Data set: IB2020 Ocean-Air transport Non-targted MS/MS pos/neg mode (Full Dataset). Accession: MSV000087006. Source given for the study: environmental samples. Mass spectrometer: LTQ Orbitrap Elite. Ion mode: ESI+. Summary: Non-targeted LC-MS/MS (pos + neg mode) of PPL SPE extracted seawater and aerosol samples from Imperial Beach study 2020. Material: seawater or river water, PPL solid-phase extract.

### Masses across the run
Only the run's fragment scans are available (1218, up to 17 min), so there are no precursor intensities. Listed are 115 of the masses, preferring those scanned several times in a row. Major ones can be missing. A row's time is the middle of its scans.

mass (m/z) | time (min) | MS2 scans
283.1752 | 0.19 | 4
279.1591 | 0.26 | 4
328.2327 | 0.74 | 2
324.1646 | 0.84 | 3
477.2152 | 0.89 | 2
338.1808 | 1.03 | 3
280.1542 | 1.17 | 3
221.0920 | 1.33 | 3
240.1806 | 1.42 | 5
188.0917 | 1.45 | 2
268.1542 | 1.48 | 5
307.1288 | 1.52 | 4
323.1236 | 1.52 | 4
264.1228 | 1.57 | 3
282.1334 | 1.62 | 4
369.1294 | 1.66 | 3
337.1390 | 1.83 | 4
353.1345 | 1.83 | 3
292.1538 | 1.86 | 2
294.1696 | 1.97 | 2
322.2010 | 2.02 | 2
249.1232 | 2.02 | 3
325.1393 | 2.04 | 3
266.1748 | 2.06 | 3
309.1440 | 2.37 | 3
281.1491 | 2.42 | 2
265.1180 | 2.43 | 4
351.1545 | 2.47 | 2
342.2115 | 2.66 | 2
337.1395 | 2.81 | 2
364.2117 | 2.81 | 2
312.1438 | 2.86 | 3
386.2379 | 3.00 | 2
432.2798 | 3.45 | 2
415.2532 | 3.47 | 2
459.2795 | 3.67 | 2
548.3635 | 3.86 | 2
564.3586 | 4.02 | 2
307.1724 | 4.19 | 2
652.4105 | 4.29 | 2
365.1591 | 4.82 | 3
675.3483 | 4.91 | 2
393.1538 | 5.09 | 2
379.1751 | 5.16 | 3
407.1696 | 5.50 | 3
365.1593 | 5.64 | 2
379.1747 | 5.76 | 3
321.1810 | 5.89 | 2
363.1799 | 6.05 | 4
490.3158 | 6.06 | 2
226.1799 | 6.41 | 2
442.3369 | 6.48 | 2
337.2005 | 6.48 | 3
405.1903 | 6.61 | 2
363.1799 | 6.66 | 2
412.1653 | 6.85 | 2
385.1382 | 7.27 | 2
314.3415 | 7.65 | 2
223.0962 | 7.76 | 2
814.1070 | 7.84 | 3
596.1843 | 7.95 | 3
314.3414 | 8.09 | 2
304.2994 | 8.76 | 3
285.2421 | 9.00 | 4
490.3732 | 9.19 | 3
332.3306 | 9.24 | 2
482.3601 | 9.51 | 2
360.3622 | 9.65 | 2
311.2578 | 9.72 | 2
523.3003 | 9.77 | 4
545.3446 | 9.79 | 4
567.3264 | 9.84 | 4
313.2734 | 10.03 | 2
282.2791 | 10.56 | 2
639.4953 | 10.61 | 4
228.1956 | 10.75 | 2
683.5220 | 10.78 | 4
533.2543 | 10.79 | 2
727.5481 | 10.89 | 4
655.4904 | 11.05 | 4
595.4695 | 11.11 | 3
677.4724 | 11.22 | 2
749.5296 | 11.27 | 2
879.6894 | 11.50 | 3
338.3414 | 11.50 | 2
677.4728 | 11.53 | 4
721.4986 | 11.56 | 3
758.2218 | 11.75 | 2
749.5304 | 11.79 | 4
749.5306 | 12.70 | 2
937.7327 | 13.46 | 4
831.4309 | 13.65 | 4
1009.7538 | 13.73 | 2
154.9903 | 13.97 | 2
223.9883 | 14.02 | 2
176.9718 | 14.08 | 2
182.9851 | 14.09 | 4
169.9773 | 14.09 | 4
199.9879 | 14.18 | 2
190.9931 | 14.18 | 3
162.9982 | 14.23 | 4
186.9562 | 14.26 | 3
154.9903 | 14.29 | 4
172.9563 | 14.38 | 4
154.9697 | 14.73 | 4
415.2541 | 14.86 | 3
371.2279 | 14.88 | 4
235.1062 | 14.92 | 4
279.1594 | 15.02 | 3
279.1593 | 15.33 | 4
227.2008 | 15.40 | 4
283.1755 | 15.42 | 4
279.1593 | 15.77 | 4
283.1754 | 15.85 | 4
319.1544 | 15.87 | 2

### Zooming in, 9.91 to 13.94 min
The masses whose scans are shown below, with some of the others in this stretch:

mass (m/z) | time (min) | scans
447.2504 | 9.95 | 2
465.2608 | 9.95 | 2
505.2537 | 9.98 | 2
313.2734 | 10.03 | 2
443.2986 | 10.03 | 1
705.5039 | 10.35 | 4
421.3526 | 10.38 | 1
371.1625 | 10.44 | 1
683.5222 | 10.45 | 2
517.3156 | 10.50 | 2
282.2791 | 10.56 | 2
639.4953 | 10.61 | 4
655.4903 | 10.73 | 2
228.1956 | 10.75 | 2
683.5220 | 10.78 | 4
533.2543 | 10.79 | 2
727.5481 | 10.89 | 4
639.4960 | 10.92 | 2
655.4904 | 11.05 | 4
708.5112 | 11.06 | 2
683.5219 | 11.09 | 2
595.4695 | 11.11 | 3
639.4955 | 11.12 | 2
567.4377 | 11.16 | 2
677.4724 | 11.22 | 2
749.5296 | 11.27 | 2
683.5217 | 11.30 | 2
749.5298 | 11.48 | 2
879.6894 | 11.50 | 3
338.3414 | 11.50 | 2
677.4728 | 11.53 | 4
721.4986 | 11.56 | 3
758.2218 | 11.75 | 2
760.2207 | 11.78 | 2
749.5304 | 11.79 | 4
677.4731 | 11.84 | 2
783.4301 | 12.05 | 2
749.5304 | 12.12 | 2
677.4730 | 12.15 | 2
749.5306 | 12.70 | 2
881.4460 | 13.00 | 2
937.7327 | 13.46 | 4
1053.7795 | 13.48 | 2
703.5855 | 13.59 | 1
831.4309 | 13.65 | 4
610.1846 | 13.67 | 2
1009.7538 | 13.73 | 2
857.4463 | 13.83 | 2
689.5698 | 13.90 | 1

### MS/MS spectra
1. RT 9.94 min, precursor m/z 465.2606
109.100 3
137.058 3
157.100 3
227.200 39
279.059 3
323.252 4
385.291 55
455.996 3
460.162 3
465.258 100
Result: Ion formula probably C22H42O8P+. This ion alone may not settle the call.

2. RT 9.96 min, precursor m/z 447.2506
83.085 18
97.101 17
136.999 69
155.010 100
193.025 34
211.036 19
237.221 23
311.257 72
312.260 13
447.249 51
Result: Ion formula probably C22H40O7P+. Likely class: Glycerophospholipids.
Peak formulas, by exact mass: 83.085 C6H11+ | 97.101 C7H13+ | 136.999 C3H6O4P+ | 155.010 C3H8O5P+ | 193.025 C6H10O5P+ | 211.036 C6H12O6P+ | 237.221 C16H29O+ | 311.257 C19H35O3+ | 447.249 precursor

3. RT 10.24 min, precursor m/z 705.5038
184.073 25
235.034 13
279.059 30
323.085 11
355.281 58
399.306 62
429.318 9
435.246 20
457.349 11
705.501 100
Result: Candidate ion formulas, none certain: C36H75NaO9P+ 0.26. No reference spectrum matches.

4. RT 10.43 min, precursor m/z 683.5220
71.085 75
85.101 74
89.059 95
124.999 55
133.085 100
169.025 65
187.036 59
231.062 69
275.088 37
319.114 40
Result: Fragments with one fitting formula: 133.085 C6H13O3+, 89.059 C4H9O2+, 85.101 C6H13+, 71.085 C5H11+. Often a marker: 133.085 (polyethylene glycol unit), 89.059 (polyethylene glycol unit); isomers are possible. Candidate ion formulas, none certain: C36H76O9P+ 0.32. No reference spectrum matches.

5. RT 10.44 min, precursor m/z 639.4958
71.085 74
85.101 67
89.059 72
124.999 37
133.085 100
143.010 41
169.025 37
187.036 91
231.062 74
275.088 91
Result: C34H72O8P+; most likely C34H71O8P as [M+H]+. No structure assigned. Likely class: Organic phosphoric acids and derivatives.
Peak formulas, by exact mass: 71.085 C5H11+ | 85.101 C6H13+ | 124.999 C2H6O4P+ | 143.010 C2H8O5P+ | 169.025 C4H10O5P+ | 187.036 C4H12O6P+ | 231.062 C6H16O7P+ | 275.088 C8H20O8P+

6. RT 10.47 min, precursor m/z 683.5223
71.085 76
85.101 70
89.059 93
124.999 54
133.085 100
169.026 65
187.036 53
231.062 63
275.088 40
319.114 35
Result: Fragments with one fitting formula: 133.085 C6H13O3+, 89.059 C4H9O2+, 85.101 C6H13+, 71.085 C5H11+. Often a marker: 133.085 (polyethylene glycol unit), 89.059 (polyethylene glycol unit); isomers are possible. Candidate ion formulas, none certain: C36H76O9P+ 0.18. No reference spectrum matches.

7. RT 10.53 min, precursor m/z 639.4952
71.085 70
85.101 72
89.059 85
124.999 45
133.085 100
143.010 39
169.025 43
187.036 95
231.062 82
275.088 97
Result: C34H72O8P+; most likely C34H71O8P as [M+H]+. No structure assigned. Likely class: Organic phosphoric acids and derivatives.
Peak formulas, by exact mass: 71.085 C5H11+ | 85.101 C6H13+ | 124.999 C2H6O4P+ | 143.010 C2H8O5P+ | 169.025 C4H10O5P+ | 187.036 C4H12O6P+ | 231.062 C6H16O7P+ | 275.088 C8H20O8P+

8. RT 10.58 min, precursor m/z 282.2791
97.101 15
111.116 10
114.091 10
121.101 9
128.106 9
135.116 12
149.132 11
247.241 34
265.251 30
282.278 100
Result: A weak lead: FA 18:1 amide, C18H35NO, [M+H]+.
Peak formulas, by exact mass: 97.101 C7H13+ | 111.116 C8H15+ | 114.091 C6H12NO+ | 121.101 C9H13+ | 128.106 C7H14NO+ | 135.116 C10H15+ | 149.132 C11H17+ | 247.241 C18H31+ loss of H2O + NH3 | 265.251 C18H33O+ loss of NH3 | 282.278 precursor

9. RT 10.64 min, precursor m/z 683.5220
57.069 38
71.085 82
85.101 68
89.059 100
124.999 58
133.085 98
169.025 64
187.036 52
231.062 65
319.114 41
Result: Fragments with one fitting formula: 133.085 C6H13O3+, 89.059 C4H9O2+, 85.101 C6H13+, 71.085 C5H11+, 57.069 C4H9+. Often a marker: 133.085 (polyethylene glycol unit), 89.059 (polyethylene glycol unit); isomers are possible. Candidate ion formulas, none certain: C36H76O9P+ 0.20. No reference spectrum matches.

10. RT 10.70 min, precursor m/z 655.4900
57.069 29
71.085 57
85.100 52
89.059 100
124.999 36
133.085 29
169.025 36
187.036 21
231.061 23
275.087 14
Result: Ion formula probably C34H72O9P+.
Peak formulas, by exact mass: 57.069 C4H9+ | 71.085 C5H11+ | 85.100 C6H13+ | 124.999 C2H6O4P+ | 169.025 C4H10O5P+ | 187.036 C4H12O6P+ | 231.061 C6H16O7P+ | 275.087 C8H20O8P+

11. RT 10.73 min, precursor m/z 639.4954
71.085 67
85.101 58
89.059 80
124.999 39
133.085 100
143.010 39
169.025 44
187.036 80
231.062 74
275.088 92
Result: C34H72O8P+; most likely C34H71O8P as [M+H]+. No structure assigned. Likely class: Organic phosphoric acids and derivatives.
Peak formulas, by exact mass: 71.085 C5H11+ | 85.101 C6H13+ | 124.999 C2H6O4P+ | 143.010 C2H8O5P+ | 169.025 C4H10O5P+ | 187.036 C4H12O6P+ | 231.062 C6H16O7P+ | 275.088 C8H20O8P+

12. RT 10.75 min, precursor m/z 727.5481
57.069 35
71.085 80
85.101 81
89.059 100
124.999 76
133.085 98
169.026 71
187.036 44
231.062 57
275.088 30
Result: Fragments with one fitting formula: 133.085 C6H13O3+, 89.059 C4H9O2+, 85.101 C6H13+, 71.085 C5H11+, 57.069 C4H9+. Often a marker: 133.085 (polyethylene glycol unit), 89.059 (polyethylene glycol unit); isomers are possible. Candidate ion formulas, none certain: C38H80O10P+ 0.31. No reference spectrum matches.

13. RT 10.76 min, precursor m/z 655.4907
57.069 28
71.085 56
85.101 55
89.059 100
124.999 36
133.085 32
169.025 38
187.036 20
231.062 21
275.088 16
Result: Ion formula probably C34H72O9P+.
Peak formulas, by exact mass: 57.069 C4H9+ | 71.085 C5H11+ | 85.101 C6H13+ | 124.999 C2H6O4P+ | 169.025 C4H10O5P+ | 187.036 C4H12O6P+ | 231.062 C6H16O7P+ | 275.088 C8H20O8P+

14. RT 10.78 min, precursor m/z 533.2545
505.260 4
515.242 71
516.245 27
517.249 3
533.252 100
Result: Ion formula probably C33H33N4O3+.
Peak formulas, by exact mass: 515.242 C33H31N4O2+ loss of H2O | 533.252 precursor

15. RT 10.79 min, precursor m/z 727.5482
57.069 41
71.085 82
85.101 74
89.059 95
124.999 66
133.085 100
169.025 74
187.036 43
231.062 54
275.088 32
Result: Fragments with one fitting formula: 133.085 C6H13O3+, 89.059 C4H9O2+, 85.101 C6H13+, 71.085 C5H11+, 57.069 C4H9+. Often a marker: 133.085 (polyethylene glycol unit), 89.059 (polyethylene glycol unit); isomers are possible. Candidate ion formulas, none certain: C38H80O10P+ 0.31. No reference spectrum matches.

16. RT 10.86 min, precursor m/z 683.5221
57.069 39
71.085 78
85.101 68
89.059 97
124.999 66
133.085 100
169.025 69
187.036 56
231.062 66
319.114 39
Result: Fragments with one fitting formula: 133.085 C6H13O3+, 89.059 C4H9O2+, 85.101 C6H13+, 71.085 C5H11+, 57.069 C4H9+. Often a marker: 133.085 (polyethylene glycol unit), 89.059 (polyethylene glycol unit); isomers are possible. Candidate ion formulas, none certain: C36H76O9P+ 0.25. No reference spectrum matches.

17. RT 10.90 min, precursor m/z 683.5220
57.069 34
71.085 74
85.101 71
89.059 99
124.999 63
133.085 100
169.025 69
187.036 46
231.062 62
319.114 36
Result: Fragments with one fitting formula: 133.085 C6H13O3+, 89.059 C4H9O2+, 85.101 C6H13+, 71.085 C5H11+, 57.069 C4H9+. Often a marker: 133.085 (polyethylene glycol unit), 89.059 (polyethylene glycol unit); isomers are possible. Candidate ion formulas, none certain: C36H76O9P+ 0.20. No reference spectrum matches.

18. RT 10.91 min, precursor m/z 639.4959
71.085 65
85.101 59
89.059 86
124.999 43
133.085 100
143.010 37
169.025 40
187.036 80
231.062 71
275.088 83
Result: C34H72O8P+; most likely C34H71O8P as [M+H]+. No structure assigned.
Peak formulas, by exact mass: 71.085 C5H11+ | 85.101 C6H13+ | 124.999 C2H6O4P+ | 143.010 C2H8O5P+ | 169.025 C4H10O5P+ | 187.036 C4H12O6P+ | 231.062 C6H16O7P+ | 275.088 C8H20O8P+

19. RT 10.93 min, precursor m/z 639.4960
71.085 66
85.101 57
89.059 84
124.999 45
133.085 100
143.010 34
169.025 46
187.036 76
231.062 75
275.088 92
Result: C34H72O8P+; most likely C34H71O8P as [M+H]+. No structure assigned. Likely class: Organic phosphoric acids and derivatives.
Peak formulas, by exact mass: 71.085 C5H11+ | 85.101 C6H13+ | 124.999 C2H6O4P+ | 143.010 C2H8O5P+ | 169.025 C4H10O5P+ | 187.036 C4H12O6P+ | 231.062 C6H16O7P+ | 275.088 C8H20O8P+

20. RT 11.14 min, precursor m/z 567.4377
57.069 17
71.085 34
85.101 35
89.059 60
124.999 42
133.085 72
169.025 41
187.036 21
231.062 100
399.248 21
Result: C30H64O7P+; most likely C30H63O7P as [M+H]+. No structure assigned. Likely class: Organic phosphoric acids and derivatives.
Peak formulas, by exact mass: 57.069 C4H9+ | 71.085 C5H11+ | 85.101 C6H13+ | 124.999 C2H6O4P+ | 169.025 C4H10O5P+ | 187.036 C4H12O6P+ | 231.062 C6H16O7P+ | 399.248 C18H40O7P+

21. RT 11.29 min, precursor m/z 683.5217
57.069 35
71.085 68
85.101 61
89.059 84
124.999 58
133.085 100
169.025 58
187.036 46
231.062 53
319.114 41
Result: Fragments with one fitting formula: 133.085 C6H13O3+, 89.059 C4H9O2+, 85.101 C6H13+, 71.085 C5H11+, 57.069 C4H9+. Often a marker: 133.085 (polyethylene glycol unit), 89.059 (polyethylene glycol unit); isomers are possible. Candidate ion formulas, none certain: C36H76O9P+ 0.35. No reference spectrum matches.

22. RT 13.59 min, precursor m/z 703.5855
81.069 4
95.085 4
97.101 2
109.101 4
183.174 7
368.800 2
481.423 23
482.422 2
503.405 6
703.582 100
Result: Fragments with one fitting formula: 109.101 C8H13+, 97.101 C7H13+, 95.085 C7H11+, 81.069 C6H9+. No formula scored well. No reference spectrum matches.

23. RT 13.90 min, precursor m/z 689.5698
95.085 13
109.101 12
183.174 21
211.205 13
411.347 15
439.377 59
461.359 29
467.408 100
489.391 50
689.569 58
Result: Ion formula probably C41H78NaO6+.
Peak formulas, by exact mass: 95.085 C7H11+ | 109.101 C8H13+ | 183.174 C12H23O+ | 211.205 C14H27O+ | 439.377 C27H51O4+ | 461.359 C27H50NaO4+ | 467.408 C29H55O4+ | 689.569 precursor

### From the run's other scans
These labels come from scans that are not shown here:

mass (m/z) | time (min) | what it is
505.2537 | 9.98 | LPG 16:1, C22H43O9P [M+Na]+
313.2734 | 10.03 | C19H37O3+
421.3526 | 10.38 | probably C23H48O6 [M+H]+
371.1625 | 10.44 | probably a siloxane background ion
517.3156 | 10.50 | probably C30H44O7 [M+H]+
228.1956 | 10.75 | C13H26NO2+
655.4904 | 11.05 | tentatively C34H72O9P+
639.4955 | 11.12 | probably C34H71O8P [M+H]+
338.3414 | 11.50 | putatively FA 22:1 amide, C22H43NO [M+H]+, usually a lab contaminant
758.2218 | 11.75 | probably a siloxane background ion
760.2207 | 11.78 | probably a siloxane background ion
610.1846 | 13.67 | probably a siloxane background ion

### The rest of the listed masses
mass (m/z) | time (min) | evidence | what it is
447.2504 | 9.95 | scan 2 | tentatively C22H40O7P+
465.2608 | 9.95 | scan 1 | tentatively C22H42O8P+
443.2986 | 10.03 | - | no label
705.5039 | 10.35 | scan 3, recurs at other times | no label (perhaps background, or a peak's tail)
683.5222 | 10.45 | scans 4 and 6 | no label
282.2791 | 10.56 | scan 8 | tentatively FA 18:1 amide, C18H35NO [M+H]+, usually a lab contaminant
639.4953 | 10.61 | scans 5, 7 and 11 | probably C34H71O8P [M+H]+
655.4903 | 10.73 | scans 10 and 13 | tentatively C34H72O9P+
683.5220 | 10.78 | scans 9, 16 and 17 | no label
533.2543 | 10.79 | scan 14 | tentatively C33H33N4O3+
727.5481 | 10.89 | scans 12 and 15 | no label
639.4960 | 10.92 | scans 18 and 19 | probably C34H71O8P [M+H]+
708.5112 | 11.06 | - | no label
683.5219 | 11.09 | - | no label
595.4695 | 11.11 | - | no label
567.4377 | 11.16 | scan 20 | probably C30H63O7P [M+H]+
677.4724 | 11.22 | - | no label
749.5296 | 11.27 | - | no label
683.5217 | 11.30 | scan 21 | no label
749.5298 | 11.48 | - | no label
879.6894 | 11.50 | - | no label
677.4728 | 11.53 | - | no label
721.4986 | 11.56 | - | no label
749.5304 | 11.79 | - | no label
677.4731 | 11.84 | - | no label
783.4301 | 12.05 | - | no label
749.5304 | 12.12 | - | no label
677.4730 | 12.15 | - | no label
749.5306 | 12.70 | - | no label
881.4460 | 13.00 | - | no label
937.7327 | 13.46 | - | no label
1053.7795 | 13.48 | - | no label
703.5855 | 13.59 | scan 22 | no label
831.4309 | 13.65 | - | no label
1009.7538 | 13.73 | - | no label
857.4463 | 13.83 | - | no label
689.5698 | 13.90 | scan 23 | tentatively C41H78NaO6+